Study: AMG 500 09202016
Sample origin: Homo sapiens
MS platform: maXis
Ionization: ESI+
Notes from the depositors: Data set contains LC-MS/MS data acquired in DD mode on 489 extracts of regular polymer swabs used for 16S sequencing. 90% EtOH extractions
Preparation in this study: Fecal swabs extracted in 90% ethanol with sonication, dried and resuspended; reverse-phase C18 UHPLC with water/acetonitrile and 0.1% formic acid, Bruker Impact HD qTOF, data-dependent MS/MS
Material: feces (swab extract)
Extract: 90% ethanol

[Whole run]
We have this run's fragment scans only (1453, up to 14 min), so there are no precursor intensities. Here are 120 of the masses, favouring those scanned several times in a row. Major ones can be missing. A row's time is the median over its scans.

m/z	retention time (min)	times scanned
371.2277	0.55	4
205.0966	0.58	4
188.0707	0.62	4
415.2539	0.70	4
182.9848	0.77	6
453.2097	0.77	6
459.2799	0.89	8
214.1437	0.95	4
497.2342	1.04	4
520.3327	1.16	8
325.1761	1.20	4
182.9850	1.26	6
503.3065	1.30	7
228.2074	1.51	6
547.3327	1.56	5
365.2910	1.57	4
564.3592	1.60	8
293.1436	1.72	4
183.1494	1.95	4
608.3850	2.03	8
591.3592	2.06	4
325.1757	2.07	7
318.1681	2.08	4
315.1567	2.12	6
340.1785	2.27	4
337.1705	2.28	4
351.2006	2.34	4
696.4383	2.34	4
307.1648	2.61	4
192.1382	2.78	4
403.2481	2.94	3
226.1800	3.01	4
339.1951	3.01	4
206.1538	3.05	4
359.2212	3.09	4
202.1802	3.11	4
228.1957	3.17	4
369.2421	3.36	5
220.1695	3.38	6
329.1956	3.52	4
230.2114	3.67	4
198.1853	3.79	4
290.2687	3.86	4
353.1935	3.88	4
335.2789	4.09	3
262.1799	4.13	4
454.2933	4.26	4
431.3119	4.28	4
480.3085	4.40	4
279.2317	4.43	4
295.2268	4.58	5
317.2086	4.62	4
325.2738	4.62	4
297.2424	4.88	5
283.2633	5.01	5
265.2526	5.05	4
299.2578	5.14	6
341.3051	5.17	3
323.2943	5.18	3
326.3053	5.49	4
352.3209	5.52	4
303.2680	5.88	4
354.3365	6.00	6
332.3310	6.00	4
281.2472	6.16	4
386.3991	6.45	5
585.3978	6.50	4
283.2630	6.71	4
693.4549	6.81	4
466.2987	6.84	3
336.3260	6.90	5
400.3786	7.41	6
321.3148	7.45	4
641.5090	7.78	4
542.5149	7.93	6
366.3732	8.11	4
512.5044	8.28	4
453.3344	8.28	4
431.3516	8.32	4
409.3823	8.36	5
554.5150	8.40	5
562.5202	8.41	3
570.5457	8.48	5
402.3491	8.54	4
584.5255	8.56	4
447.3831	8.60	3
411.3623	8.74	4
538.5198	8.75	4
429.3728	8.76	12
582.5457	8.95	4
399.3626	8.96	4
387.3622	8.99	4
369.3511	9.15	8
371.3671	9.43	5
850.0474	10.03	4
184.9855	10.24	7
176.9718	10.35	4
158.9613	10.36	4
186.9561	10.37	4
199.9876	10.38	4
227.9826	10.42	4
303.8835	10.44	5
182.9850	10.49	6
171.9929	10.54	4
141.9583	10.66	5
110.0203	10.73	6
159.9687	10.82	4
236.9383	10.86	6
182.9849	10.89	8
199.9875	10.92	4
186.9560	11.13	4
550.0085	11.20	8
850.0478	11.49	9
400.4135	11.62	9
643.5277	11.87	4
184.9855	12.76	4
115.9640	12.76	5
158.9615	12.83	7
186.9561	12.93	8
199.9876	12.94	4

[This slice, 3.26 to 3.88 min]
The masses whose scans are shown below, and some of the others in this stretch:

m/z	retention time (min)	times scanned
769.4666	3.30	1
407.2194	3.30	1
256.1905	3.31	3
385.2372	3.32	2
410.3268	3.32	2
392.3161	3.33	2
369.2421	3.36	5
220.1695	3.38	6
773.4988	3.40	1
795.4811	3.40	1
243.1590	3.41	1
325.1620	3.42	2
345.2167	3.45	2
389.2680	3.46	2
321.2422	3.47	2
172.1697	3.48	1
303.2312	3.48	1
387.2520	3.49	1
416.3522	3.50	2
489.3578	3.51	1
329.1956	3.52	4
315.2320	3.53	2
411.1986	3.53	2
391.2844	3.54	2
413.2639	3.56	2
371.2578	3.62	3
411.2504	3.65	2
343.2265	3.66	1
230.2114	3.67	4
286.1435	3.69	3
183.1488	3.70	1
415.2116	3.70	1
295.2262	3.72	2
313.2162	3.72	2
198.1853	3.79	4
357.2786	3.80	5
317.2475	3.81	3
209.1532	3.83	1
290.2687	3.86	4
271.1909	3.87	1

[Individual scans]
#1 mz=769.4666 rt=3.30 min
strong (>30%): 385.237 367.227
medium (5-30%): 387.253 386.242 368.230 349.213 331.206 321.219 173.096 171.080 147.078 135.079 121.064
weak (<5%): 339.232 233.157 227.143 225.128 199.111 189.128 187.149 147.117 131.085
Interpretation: Ion formula probably C48H65O8+.
Fragment ions: 121.064 = C8H9O+; 131.085 = C10H11+; 135.079 = C9H11O+; 147.117 = C11H15+; 171.080 = C12H11O+; 173.096 = C12H13O+; 187.149 = C14H19+; 225.128 = C16H17O+; 331.206 = C24H27O+; 367.227 = C24H31O3+; 385.237 = C24H33O4+; 387.253 = C24H35O4+

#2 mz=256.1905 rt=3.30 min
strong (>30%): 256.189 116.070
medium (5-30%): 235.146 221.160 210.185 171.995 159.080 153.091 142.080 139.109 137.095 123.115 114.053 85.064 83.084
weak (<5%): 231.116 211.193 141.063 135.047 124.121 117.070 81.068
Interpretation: Precursor loses CH2O2 to 210.185. Ranked ion formulas (unconfirmed): C14H26NO3+ 0.74. If right, neutral C14H25NO3, [M+H]+. Assuming C14H26NO3+: fragment formulas: 210.185 C13H24NO+, 153.091 C9H13O2+, 137.095 C9H13O+, 116.070 C5H10NO2+, 85.064 C5H9O+. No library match.

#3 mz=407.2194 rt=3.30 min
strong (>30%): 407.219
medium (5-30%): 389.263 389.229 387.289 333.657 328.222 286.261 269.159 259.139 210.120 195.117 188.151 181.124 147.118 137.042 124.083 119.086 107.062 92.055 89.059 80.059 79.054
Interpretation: Composition C24H32NaO4+; not identified further. This ion alone may not settle the call.

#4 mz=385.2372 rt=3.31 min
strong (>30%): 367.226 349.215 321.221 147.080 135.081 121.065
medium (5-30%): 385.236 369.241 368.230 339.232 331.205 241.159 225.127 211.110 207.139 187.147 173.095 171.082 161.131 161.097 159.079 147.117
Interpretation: Composition C24H33O4+; not identified further.
Fragment ions: 121.065 = C8H9O+; 135.081 = C9H11O+; 147.080 = C10H11O+; 147.117 = C11H15+; 159.079 = C11H11O+; 161.097 = C11H13O+; 173.095 = C12H13O+; 225.127 = C16H17O+; 241.159 = C17H21O+; 321.221 = C23H29O+ (CH2O2 + H2O lost); 331.205 = C24H27O+ (3 H2O lost); 339.232 = C23H31O2+ (CH2O2 lost); 349.215 = C24H29O2+ (2 H2O lost); 367.226 = C24H31O3+ (H2O lost); 385.236 = C24H33O4+ (precursor)

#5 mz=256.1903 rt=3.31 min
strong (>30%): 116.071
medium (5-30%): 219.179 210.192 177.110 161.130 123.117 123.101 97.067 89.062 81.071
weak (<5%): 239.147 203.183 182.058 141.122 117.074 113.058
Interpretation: Likely formula C14H25NO3 ([M+H]+, ion C14H26NO3+). Class: Carboxylic acids and derivatives.
Fragment ions: 81.071 = C6H9+; 116.071 = C5H10NO2+; 123.117 = C9H15+

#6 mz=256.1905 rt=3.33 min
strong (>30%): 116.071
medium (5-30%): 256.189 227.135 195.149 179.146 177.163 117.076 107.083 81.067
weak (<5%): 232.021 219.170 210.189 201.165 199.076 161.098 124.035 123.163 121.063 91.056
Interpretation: Likely formula C14H25NO3 ([M+H]+, ion C14H26NO3+). Class: Carboxylic acids and derivatives.
Fragment ions: 116.071 = C5H10NO2+; 177.163 = C13H21+ (CH5NO3 lost); 256.189 = C14H26NO3+ (precursor)

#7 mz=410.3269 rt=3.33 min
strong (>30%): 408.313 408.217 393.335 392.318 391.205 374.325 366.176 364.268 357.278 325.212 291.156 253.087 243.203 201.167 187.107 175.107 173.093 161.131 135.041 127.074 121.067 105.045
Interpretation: Ion formula probably C24H44NO4+. Some main peaks are unassigned, so the spectrum may be mixed.

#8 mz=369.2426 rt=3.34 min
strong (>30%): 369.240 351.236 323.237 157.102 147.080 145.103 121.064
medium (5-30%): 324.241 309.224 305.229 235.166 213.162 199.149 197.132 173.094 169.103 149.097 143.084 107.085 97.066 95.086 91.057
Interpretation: Precursor loses CH2O2 to 323.237. Small ions: 149.097 C10H13O+, 107.085 C8H11+, 95.086 C7H11+. No formula scored well. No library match.

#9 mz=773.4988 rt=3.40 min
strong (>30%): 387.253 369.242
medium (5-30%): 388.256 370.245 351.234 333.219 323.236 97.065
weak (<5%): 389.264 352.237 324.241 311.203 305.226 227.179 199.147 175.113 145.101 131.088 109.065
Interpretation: Composition C48H69O8+; not identified further.
Fragment ions: 97.065 = C6H9O+; 145.101 = C11H13+; 323.236 = C23H31O+; 369.242 = C24H33O3+; 387.253 = C24H35O4+

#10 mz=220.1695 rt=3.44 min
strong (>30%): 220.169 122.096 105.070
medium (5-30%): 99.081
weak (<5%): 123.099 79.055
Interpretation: Likely formula C14H21NO ([M+H]+, ion C14H22NO+). Class: Fatty Acyls.
Fragment ions: 79.055 = C6H7+; 99.081 = C6H11O+; 105.070 = C8H9+; 122.096 = C8H12N+ (C6H10O lost); 220.169 = C14H22NO+ (precursor)
Chance of each structure for C14H21NO [M+H]+: 3-methyl-N-(2-phenylethyl)pentanamide, CCC(C)CC(=O)NCCc1ccccc1: 13%; Phenylethylamide 219.2, CCCCCC(=O)NCCc1ccccc1: 9%; other: 78%

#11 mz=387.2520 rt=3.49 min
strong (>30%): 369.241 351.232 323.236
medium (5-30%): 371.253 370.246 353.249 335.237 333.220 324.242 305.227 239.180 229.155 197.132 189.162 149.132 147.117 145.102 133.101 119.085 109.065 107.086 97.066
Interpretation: Composition C24H35O4+; not identified further. Class: Steroids and steroid derivatives.
Fragment ions: 97.066 = C6H9O+; 107.086 = C8H11+; 109.065 = C7H9O+; 119.085 = C9H11+; 133.101 = C10H13+; 145.102 = C11H13+; 147.117 = C11H15+; 149.132 = C11H17+; 197.132 = C15H17+; 239.180 = C18H23+; 305.227 = C23H29+; 323.236 = C23H31O+ (CH2O2 + H2O lost); 351.232 = C24H31O2+ (2 H2O lost); 369.241 = C24H33O3+ (H2O lost)

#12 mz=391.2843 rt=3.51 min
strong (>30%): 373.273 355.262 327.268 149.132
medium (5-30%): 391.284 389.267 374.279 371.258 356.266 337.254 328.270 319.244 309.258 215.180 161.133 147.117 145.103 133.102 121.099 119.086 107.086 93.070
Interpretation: Likely formula C24H38O4 ([M+H]+, ion C24H39O4+).
Fragment ions: 93.070 = C7H9+; 107.086 = C8H11+; 119.086 = C9H11+; 133.102 = C10H13+; 147.117 = C11H15+; 149.132 = C11H17+; 161.133 = C12H17+; 215.180 = C16H23+; 309.258 = C23H33+; 327.268 = C23H35O+ (CH2O2 + H2O lost); 337.254 = C24H33O+ (3 H2O lost); 355.262 = C24H35O2+ (2 H2O lost); 373.273 = C24H37O3+ (H2O lost); 391.284 = C24H39O4+ (precursor)
Chance of each structure for C24H38O4 [M+H]+: 12-Ketolithocholic acid, CC(CCC(=O)O)C1CCC2C3CCC4CC(O)CCC4(C)C3CC(=O)C12C: 21%; 3beta-Hydroxy-11-oxo-5beta-cholan-24-oic Acid, CC(CCC(=O)O)C1CCC2C3CCC4CC(O)CCC4(C)C3C(=O)CC12C: 6%; 3a,7k-chenodeoxy-cholic-acid, CC(CCC(=O)O)C1CCC2C3C(=O)CC4CC(O)CCC4(C)C3CCC12C: 6%; 7beta-Hydroxy-12-oxo-5beta-cholan-24-oic Acid, CC(CCC(=O)O)C1CCC2C3C(O)CC4CCCCC4(C)C3CC(=O)C12C: 3%; other: 64%

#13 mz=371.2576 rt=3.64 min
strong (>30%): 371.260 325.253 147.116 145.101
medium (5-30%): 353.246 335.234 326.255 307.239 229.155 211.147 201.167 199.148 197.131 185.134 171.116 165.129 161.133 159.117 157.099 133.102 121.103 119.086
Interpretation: Composition C24H35O3+; not identified further. Class: Steroids and steroid derivatives.
Fragment ions: 119.086 = C9H11+; 133.102 = C10H13+; 145.101 = C11H13+; 159.117 = C12H15+; 161.133 = C12H17+; 171.116 = C13H15+; 199.148 = C15H19+; 211.147 = C16H19+; 325.253 = C23H33O+ (CH2O2 lost); 353.246 = C24H33O2+ (H2O lost); 371.260 = C24H35O3+ (precursor)
Chance of each structure: 3,12-Diketocholanic acid, CC(CCC(=O)O)C1CCC2C3CCC4CC(=O)CCC4(C)C3CC(=O)C12C as [M+H-H2O]+: 38%; 3-alpha-7-beta-12-keto, CC(CCC(=O)O)C1CCC2C3C(O)CC4CC(O)CCC4(C)C3CC(=O)C12C as [M+H-2H2O]+: 3%; other: 59%

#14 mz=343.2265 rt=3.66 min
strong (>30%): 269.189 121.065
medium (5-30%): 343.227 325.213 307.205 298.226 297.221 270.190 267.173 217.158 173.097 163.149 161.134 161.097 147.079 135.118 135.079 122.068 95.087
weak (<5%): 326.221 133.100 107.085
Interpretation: Likely formula C22H30O3 ([M+H]+, ion C22H31O3+). Class: Steroids and steroid derivatives.
Fragment ions: 107.085 = C8H11+; 121.065 = C8H9O+; 133.100 = C10H13+; 161.097 = C11H13O+; 163.149 = C12H19+; 217.158 = C15H21O+; 267.173 = C19H23O+ (C3H8O2 lost); 269.189 = C19H25O+ (C3H6O2 lost); 297.221 = C21H29O+ (CH2O2 lost); 307.205 = C22H27O+ (2 H2O lost); 343.227 = C22H31O3+ (precursor)
Chance of each structure for C22H30O3 [M+H]+: 3-oxo-23,24-bisnorchola-1,4-dien-22-oate, CC(C(=O)O)C1CCC2C3CCC4=CC(=O)C=CC4(C)C3CCC12C: 34%; other: 66%

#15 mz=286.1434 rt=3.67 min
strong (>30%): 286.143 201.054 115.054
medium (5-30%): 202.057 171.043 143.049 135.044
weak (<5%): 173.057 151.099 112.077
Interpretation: Neutral formula C17H19NO3 ([M+H]+); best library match Piperine, SMILES O=C(C=CC=Cc1ccc2c(c1)OCO2)N1CCCCC1.
Fragment ions: 115.054 = C9H7+; 135.044 = C8H7O2+; 143.049 = C10H7O+; 201.054 = C12H9O3+ (piece *C(=O)C=CC=Cc1ccc2c(c1)OCO2); 286.143 = C17H20NO3+ (precursor)

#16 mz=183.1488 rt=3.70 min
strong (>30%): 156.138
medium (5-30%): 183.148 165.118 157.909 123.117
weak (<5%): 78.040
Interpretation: Likely formula C10H18N2O ([M+H]+, ion C10H19N2O+).
Fragment ions: 123.117 = C9H15+ (CH4N2O lost); 156.138 = C9H18NO+ (HCN lost); 183.148 = C10H19N2O+ (precursor)

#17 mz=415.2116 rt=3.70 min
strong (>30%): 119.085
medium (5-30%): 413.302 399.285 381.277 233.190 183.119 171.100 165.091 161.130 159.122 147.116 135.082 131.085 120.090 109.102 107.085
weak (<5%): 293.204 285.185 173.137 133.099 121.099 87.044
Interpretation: Likely formula C24H30O6 ([M+H]+, ion C24H31O6+).
Fragment ions: 87.044 = C4H7O2+; 107.085 = C8H11+; 119.085 = C9H11+; 131.085 = C10H11+; 147.116 = C11H15+; 165.091 = C10H13O2+; 233.190 = C16H25O+; 285.185 = C19H25O2+
Chance of each structure for C24H30O6 [M+H]+: Austinoneol, C=C1C2(C)CC3=C(C)C4(C=CC(=O)OC4(C)C)CCC3(C)C1(C(=O)OC)C(=O)C2O: 32%; other: 68%

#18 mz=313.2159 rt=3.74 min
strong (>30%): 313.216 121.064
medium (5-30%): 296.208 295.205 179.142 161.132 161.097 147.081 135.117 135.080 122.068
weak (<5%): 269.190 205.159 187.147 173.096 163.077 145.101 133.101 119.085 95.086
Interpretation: Likely formula C21H28O2 ([M+H]+, ion C21H29O2+).
Fragment ions: 121.064 = C8H9O+; 135.080 = C9H11O+; 135.117 = C10H15+; 147.081 = C10H11O+; 161.097 = C11H13O+; 161.132 = C12H17+; 173.096 = C12H13O+; 179.142 = C12H19O+; 187.147 = C14H19+; 295.205 = C21H27O+ (H2O lost); 313.216 = C21H29O2+ (precursor)
Chance of each structure for C21H28O2 [M+H]+: Delta(1)-progesterone, CC(=O)C1CCC2C3CCC4=CC(=O)C=CC4(C)C3CCC12C: 48%; CCCC12CCC3C(CCC4=CC(=O)C=CC43C)C1CCC2=O: 5%; 18-hydroxypregna-1,4,20-trien-3-one, C=CC1CCC2C3CCC4=CC(=O)C=CC4(C)C3CCC12CO: 5%; other: 42%

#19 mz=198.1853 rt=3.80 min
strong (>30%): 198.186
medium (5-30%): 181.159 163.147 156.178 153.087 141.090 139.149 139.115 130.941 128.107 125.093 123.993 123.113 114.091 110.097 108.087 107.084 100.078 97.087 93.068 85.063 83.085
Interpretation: Composition C12H24NO+; not identified further.

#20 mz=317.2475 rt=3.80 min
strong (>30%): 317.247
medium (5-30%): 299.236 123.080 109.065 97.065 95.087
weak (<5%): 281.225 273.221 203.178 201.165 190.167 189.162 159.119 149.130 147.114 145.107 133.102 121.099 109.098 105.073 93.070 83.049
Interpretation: Tentatively 20-hydroxypregn-4-en-3-one, CC(O)C1CCC2C3CCC4=CC(=O)CCC4(C)C3CCC12C (C21H32O2, [M+H]+). Class: Steroids and steroid derivatives.
Fragment ions: 83.049 = C5H7O+; 93.070 = C7H9+; 97.065 = C6H9O+; 109.065 = C7H9O+; 123.080 = C8H11O+; 133.102 = C10H13+; 273.221 = C19H29O+ (C2H4O lost); 281.225 = C21H29+ (2 H2O lost); 299.236 = C21H31O+ (H2O lost); 317.247 = C21H33O2+ (precursor)
Chance of each structure for C21H32O2 [M+H]+: 20-hydroxypregn-4-en-3-one, CC(O)C1CCC2C3CCC4=CC(=O)CCC4(C)C3CCC12C: 53%; Calusterone, CC1CC2=CC(=O)CCC2(C)C2CCC3(C)C(CCC3(C)O)C12: 7%; CC1CC2=CC(=O)CCC2(C)C2CCC3(C)C(O)CCC3C12C: 4%; other: 36%

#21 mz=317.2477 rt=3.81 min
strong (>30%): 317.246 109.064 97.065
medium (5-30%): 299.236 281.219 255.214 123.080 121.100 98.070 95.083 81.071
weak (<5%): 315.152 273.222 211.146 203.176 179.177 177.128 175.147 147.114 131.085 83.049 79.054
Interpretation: Composition C21H33O2+; not identified further. Class: Steroids and steroid derivatives. A better scan would help confirm this.
Fragment ions: 79.054 = C6H7+; 83.049 = C5H7O+; 97.065 = C6H9O+; 109.064 = C7H9O+; 123.080 = C8H11O+; 131.085 = C10H11+; 175.147 = C13H19+; 177.128 = C12H17O+; 273.222 = C19H29O+ (C2H4O lost); 299.236 = C21H31O+ (H2O lost); 317.246 = C21H33O2+ (precursor)
Chance of each structure for C21H32O2 [M+H]+: 20-hydroxypregn-4-en-3-one, CC(O)C1CCC2C3CCC4=CC(=O)CCC4(C)C3CCC12C: 19%; CCC12CCC3C(CCC4=CC(=O)CCC43C)C1CCC2(C)O: 8%; CC1CC2=CC(=O)CCC2(C)C2CCC3(C)C(O)CCC3C12C: 8%; CC12CCC(=O)C=C1CCC1C2C(O)CC2(C)C1CCC2(C)C: 8%; CC1(C)CC2C3CCC4=CC(=O)CCC4(C)C3CCC2(C)C1O: 5%; other: 52%

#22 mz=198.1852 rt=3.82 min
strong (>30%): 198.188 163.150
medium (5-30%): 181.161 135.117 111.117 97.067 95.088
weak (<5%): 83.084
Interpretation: Small ions: 111.117 C8H15+. No formula scored well. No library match.

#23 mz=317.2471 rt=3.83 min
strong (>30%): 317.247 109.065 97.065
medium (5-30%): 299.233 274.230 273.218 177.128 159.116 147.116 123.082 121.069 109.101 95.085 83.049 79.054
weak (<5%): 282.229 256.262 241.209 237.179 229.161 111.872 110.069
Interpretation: Composition C21H33O2+; not identified further. Class: Steroids and steroid derivatives.
Fragment ions: 79.054 = C6H7+; 83.049 = C5H7O+; 95.085 = C7H11+; 97.065 = C6H9O+; 109.065 = C7H9O+; 109.101 = C8H13+; 147.116 = C11H15+; 159.116 = C12H15+; 177.128 = C12H17O+; 274.230 = C19H30O+•; 317.247 = C21H33O2+ (precursor)
Chance of each structure for C21H32O2 [M+H]+: 20-hydroxypregn-4-en-3-one, CC(O)C1CCC2C3CCC4=CC(=O)CCC4(C)C3CCC12C: 25%; Calusterone, CC1CC2=CC(=O)CCC2(C)C2CCC3(C)C(CCC3(C)O)C12: 20%; Ethyltestosterone, CCC1(O)CCC2C3CCC4=CC(=O)CCC4(C)C3CCC21C: 7%; CC1CC2C3CCC4=CC(=O)CCC4(C)C3CCC2(C)C1(C)O: 4%; other: 44%

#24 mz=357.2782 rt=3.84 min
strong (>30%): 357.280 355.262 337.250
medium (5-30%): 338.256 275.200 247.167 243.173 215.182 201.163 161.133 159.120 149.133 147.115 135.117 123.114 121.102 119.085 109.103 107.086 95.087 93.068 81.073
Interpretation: Composition C24H37O2+; not identified further.

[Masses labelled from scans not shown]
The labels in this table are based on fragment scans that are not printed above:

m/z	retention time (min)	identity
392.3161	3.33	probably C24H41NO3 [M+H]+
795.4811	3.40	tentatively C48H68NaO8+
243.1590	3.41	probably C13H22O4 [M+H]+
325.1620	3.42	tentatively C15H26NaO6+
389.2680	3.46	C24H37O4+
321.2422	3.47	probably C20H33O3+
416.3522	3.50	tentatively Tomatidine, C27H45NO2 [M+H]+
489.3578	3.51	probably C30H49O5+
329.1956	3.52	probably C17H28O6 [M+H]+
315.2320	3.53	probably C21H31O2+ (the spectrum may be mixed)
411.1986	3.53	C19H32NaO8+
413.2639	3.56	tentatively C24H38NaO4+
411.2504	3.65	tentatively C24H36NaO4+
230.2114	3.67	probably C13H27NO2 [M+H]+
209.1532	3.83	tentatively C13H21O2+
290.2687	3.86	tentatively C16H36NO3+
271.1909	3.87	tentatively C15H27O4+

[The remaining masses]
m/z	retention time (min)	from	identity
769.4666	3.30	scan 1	tentatively C48H65O8+
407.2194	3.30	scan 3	probably C24H32NaO4+
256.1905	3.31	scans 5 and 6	probably C14H25NO3 [M+H]+
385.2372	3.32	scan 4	C24H33O4+
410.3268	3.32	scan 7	tentatively C24H44NO4+ (the spectrum may be mixed)
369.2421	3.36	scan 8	unknown
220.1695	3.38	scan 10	probably C14H21NO [M+H]+
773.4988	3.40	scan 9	C48H69O8+
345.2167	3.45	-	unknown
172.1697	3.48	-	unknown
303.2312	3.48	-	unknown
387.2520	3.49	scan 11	C24H35O4+
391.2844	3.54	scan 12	probably C24H38O4 [M+H]+
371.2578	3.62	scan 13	C24H35O3+
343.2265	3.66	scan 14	probably C22H30O3 [M+H]+
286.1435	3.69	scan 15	putatively Piperine, C17H19NO3 [M+H]+
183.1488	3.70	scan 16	probably C10H18N2O [M+H]+
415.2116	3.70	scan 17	probably C24H30O6 [M+H]+
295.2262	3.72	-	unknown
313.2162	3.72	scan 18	probably C21H28O2 [M+H]+
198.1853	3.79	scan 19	probably C12H24NO+
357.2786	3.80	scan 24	probably C24H37O2+
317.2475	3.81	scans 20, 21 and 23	tentatively 20-hydroxypregn-4-en-3-one, C21H32O2 [M+H]+